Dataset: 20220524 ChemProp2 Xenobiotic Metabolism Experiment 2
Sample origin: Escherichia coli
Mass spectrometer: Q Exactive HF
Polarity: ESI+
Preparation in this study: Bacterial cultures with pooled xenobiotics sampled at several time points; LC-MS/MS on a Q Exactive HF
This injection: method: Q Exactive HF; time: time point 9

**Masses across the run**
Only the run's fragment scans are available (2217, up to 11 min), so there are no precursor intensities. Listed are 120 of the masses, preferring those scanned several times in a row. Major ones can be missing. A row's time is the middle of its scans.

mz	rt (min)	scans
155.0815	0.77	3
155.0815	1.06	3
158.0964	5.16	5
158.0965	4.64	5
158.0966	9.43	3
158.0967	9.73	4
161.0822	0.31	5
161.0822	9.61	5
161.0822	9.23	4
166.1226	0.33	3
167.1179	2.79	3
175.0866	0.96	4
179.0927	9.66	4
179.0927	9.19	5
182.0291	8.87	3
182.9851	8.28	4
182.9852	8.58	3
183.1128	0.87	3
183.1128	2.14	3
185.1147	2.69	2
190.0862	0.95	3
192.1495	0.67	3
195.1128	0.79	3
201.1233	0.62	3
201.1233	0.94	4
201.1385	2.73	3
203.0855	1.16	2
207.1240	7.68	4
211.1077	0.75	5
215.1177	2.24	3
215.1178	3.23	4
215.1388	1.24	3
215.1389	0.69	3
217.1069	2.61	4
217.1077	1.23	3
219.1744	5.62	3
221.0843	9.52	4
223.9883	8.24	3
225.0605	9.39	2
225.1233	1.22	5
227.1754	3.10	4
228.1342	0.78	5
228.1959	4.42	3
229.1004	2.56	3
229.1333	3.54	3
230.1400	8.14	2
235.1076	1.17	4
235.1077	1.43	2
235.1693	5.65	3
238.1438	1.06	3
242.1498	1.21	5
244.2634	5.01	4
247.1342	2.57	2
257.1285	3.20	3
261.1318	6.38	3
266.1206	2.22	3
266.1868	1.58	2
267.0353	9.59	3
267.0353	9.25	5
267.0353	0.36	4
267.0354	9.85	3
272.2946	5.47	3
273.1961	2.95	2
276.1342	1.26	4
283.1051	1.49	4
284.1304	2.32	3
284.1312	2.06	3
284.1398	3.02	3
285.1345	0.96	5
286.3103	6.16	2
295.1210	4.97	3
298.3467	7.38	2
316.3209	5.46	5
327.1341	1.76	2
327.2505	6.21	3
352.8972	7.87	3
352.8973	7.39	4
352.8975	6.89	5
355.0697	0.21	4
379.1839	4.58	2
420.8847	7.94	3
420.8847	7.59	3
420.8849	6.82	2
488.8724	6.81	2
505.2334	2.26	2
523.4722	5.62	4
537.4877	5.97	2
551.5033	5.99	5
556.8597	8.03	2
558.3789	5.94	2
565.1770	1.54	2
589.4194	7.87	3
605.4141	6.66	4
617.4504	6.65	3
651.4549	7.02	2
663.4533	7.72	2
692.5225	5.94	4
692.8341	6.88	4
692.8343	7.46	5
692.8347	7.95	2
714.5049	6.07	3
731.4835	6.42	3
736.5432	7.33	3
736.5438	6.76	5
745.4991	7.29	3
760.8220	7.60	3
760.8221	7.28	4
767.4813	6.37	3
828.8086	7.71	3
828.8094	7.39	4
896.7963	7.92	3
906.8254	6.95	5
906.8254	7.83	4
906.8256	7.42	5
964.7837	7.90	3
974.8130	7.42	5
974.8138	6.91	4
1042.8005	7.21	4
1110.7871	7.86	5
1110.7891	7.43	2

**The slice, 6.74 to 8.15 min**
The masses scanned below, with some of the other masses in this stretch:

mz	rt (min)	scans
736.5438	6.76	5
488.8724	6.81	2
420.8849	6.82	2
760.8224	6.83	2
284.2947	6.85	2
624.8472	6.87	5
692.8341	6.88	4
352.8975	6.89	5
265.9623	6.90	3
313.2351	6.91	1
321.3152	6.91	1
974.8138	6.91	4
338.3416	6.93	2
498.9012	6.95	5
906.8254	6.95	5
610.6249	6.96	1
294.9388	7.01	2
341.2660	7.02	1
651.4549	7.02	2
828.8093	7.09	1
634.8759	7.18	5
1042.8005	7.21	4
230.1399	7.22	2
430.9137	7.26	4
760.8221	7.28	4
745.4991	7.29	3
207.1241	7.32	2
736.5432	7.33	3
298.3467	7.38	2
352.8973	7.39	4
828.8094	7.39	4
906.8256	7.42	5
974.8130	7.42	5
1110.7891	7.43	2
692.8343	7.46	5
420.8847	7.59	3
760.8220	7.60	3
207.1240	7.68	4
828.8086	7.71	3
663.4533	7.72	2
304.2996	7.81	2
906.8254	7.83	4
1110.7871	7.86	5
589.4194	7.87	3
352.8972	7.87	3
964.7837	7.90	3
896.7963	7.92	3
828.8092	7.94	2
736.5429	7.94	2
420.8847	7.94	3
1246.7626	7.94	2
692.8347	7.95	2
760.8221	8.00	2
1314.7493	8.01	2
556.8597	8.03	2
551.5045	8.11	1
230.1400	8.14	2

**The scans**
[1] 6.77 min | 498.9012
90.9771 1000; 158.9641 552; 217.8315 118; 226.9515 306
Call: Reads as salt cluster ion.

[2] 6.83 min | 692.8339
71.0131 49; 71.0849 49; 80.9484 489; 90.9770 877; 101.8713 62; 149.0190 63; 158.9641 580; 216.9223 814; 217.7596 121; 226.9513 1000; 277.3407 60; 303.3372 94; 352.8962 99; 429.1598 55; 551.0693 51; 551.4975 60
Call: Reads as inorganic or metal-containing ion.

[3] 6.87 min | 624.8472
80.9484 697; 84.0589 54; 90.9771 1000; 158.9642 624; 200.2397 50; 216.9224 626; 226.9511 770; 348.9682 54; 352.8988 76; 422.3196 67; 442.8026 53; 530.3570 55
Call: Reads as inorganic or metal-containing ion.

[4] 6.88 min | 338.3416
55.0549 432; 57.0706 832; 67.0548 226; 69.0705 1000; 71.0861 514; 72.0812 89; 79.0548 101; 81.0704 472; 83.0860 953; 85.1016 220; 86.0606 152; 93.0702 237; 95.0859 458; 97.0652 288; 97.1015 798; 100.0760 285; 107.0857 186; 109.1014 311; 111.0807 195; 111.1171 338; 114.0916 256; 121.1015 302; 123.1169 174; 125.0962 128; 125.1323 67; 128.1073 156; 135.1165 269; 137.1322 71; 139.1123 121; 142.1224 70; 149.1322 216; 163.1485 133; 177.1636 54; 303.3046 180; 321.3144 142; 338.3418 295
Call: Likely formula C22H43NO ([M+H]+, ion C22H44NO+).
Peaks:
- 55.0549 = C4H7+
- 57.0706 = C4H9+
- 67.0548 = C5H7+
- 69.0705 = C5H9+
- 71.0861 = C5H11+
- 72.0812 = C4H10N+
- 79.0548 = C6H7+
- 81.0704 = C6H9+
- 83.0860 = C6H11+
- 85.1016 = C6H13+
- 86.0606 = C4H8NO+
- 93.0702 = C7H9+
- 95.0859 = C7H11+
- 97.0652 = C6H9O+
- 97.1015 = C7H13+
- 100.0760 = C5H10NO+
- 107.0857 = C8H11+
- 109.1014 = C8H13+
- 111.0807 = C7H11O+
- 111.1171 = C8H15+
- 114.0916 = C6H12NO+
- 121.1015 = C9H13+
- 123.1169 = C9H15+
- 125.0962 = C8H13O+
- 125.1323 = C9H17+
- 128.1073 = C7H14NO+
- 135.1165 = C10H15+
- 137.1322 = C10H17+
- 139.1123 = C9H15O+
- 142.1224 = C8H16NO+
- 149.1322 = C11H17+
- 163.1485 = C12H19+
- 177.1636 = C13H21+
- 303.3046 = C22H39+
- 338.3418 = C22H44NO+ precursor

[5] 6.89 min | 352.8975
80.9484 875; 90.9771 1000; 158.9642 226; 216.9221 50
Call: Reads as inorganic or metal-containing ion.

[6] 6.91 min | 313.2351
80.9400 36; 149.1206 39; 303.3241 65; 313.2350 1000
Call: Ion formula C16H34NaO4+; adduct and structure open. Another ion of the same compound would help confirm this.

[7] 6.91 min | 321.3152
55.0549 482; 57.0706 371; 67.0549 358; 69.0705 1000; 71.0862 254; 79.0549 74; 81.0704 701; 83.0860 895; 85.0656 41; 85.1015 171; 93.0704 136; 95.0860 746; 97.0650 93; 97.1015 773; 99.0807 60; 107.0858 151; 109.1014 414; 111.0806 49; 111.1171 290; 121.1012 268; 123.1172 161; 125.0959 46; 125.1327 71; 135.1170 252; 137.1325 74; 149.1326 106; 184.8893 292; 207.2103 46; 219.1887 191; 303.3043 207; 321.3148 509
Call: Comes out with scan 4, and the two masses fit one molecule, C22H43NO, as [M+H]+ there and [M+H-NH3]+ here. That would make the ion C22H41O+.
Peaks:
- 55.0549 = C4H7+
- 57.0706 = C4H9+
- 67.0549 = C5H7+
- 69.0705 = C5H9+
- 71.0862 = C5H11+
- 79.0549 = C6H7+
- 81.0704 = C6H9+
- 83.0860 = C6H11+
- 85.0656 = C5H9O+
- 85.1015 = C6H13+
- 93.0704 = C7H9+
- 95.0860 = C7H11+
- 97.0650 = C6H9O+
- 97.1015 = C7H13+
- 99.0807 = C6H11O+
- 107.0858 = C8H11+
- 109.1014 = C8H13+
- 111.0806 = C7H11O+
- 111.1171 = C8H15+
- 121.1012 = C9H13+
- 123.1172 = C9H15+
- 125.0959 = C8H13O+
- 125.1327 = C9H17+
- 135.1170 = C10H15+
- 137.1325 = C10H17+
- 149.1326 = C11H17+
- 207.2103 = C15H27+
- 303.3043 = C22H39+
- 321.3148 = C22H41O+ precursor

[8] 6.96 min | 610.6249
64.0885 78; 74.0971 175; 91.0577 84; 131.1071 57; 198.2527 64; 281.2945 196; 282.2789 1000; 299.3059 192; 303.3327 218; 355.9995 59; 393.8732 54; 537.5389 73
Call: Low-mass fragments fit 131.1071 C7H15O2+. Ranked ion formulas (unconfirmed): C38H80N3O2+ 0.34. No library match.

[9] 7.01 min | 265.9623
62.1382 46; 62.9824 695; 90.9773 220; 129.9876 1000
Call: Reads as inorganic or metal-containing ion.

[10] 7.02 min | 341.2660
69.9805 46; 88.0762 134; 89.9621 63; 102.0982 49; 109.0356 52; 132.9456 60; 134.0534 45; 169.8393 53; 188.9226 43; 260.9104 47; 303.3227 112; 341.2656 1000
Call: Ion formula C18H38NaO4+; adduct and structure open. Another ion of the same compound would help confirm this.

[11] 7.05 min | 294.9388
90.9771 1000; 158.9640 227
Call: Reads as salt cluster ion.

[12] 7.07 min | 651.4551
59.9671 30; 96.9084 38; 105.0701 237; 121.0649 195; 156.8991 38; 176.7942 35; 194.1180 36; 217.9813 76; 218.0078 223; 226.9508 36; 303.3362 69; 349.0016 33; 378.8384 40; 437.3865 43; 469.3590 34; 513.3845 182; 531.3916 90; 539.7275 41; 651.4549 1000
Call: Low-mass fragments fit 121.0649 C8H9O+, 105.0701 C8H9+. Formula: undetermined. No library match.

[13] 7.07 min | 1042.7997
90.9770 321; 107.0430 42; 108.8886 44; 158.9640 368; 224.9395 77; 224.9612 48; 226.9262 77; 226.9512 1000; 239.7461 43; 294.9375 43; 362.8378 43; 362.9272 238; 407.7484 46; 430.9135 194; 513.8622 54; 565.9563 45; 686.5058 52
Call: Reads as salt cluster ion.

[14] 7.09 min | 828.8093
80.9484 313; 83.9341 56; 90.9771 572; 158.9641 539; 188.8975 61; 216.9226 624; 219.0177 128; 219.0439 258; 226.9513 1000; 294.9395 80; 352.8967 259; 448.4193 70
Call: Reads as salt cluster ion (C11H11O22ClNa13+).

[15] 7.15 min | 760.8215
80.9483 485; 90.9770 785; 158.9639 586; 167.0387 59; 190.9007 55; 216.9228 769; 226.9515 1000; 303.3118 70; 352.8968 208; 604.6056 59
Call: Reads as salt cluster ion (C10H10O20ClNa12+).

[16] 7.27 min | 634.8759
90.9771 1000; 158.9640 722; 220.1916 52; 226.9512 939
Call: Reads as salt cluster ion.

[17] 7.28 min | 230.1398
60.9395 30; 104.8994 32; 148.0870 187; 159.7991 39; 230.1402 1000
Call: Likely formula C12H15N5 ([M+H]+, ion C12H16N5+).
Peaks:
- 148.0870 = C8H10N3+
- 230.1402 = C12H16N5+ precursor

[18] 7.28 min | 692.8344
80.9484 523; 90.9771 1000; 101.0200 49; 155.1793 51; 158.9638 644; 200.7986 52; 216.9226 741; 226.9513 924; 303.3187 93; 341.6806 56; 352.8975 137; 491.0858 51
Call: Reads as inorganic or metal-containing ion.

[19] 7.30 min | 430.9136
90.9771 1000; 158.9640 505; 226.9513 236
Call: Reads as salt cluster ion.

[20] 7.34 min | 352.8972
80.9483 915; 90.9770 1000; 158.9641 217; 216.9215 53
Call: Reads as inorganic or metal-containing ion.

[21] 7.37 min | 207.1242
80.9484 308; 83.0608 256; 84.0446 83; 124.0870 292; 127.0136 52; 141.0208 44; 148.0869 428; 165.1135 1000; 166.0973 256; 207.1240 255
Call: Likely formula C10H14N4O ([M+H]+, ion C10H15N4O+).
Peaks:
- 83.0608 = C4H7N2+
- 84.0446 = C4H6NO+
- 124.0870 = C6H10N3+
- 148.0869 = C8H10N3+
- 165.1135 = C8H13N4+
- 166.0973 = C8H12N3O+
- 207.1240 = C10H15N4O+ precursor

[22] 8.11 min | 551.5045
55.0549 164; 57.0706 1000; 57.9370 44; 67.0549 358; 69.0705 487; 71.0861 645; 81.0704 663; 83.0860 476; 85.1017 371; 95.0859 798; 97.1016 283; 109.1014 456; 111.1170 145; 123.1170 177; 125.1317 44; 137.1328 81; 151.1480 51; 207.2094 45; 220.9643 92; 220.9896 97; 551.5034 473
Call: Ion formula probably C35H67O4+.
Peaks:
- 55.0549 = C4H7+
- 57.0706 = C4H9+
- 67.0549 = C5H7+
- 69.0705 = C5H9+
- 71.0861 = C5H11+
- 81.0704 = C6H9+
- 83.0860 = C6H11+
- 85.1017 = C6H13+
- 95.0859 = C7H11+
- 97.1016 = C7H13+
- 109.1014 = C8H13+
- 111.1170 = C8H15+
- 123.1170 = C9H15+
- 125.1317 = C9H17+
- 137.1328 = C10H17+
- 151.1480 = C11H19+
- 551.5034 = C35H67O4+ precursor

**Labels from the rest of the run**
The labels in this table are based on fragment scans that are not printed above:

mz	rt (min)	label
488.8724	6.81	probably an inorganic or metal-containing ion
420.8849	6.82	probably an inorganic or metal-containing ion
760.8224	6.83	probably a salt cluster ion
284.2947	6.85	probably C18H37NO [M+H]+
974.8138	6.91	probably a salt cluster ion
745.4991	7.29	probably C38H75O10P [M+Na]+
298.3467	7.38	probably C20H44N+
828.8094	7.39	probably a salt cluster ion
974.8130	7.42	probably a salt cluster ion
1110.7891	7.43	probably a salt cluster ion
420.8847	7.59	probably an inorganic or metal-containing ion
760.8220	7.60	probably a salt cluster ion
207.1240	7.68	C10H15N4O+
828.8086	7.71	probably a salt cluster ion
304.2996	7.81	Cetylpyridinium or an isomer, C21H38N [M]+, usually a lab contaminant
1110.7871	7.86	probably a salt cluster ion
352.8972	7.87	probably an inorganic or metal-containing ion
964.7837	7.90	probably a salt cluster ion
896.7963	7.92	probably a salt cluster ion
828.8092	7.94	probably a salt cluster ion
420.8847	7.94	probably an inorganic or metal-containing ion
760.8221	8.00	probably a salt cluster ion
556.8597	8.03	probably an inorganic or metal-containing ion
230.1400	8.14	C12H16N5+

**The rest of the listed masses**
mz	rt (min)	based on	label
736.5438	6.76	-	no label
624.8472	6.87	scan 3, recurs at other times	probably an inorganic or metal-containing ion (perhaps background, or a peak's tail)
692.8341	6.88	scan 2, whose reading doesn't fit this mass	no label
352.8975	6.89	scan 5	probably an inorganic or metal-containing ion
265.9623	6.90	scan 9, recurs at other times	probably an inorganic or metal-containing ion (perhaps background, or a peak's tail)
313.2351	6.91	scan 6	probably C16H34NaO4+
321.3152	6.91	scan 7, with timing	probably [M+H-NH3]+ of the molecule that gives 338.3416 (C22H43NO)
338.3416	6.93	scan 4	probably C22H43NO [M+H]+
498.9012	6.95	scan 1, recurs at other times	probably a salt cluster ion (perhaps background, or a peak's tail)
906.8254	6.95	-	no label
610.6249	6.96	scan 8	no label
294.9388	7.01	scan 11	probably a salt cluster ion
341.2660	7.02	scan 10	probably C18H38NaO4+
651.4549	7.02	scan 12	no label
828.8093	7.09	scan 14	probably a salt cluster ion
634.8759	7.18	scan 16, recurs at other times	probably a salt cluster ion (perhaps background, or a peak's tail)
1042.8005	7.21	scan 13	probably a salt cluster ion
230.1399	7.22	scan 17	probably C12H15N5 [M+H]+
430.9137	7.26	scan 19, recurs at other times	probably a salt cluster ion (perhaps background, or a peak's tail)
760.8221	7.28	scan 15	probably a salt cluster ion
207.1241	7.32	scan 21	probably C10H14N4O [M+H]+
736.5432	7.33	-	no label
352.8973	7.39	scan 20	probably an inorganic or metal-containing ion
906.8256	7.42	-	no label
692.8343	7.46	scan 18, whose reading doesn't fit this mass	no label
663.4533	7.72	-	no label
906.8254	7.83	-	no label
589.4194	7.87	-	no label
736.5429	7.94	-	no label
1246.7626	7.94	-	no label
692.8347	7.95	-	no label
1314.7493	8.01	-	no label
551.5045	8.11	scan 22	tentatively C35H67O4+

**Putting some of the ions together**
- At 6.93 min, 2 masses probably come from one molecule, C22H43NO: 338.3416 [M+H]+ and 321.3152 [M+H-NH3]+.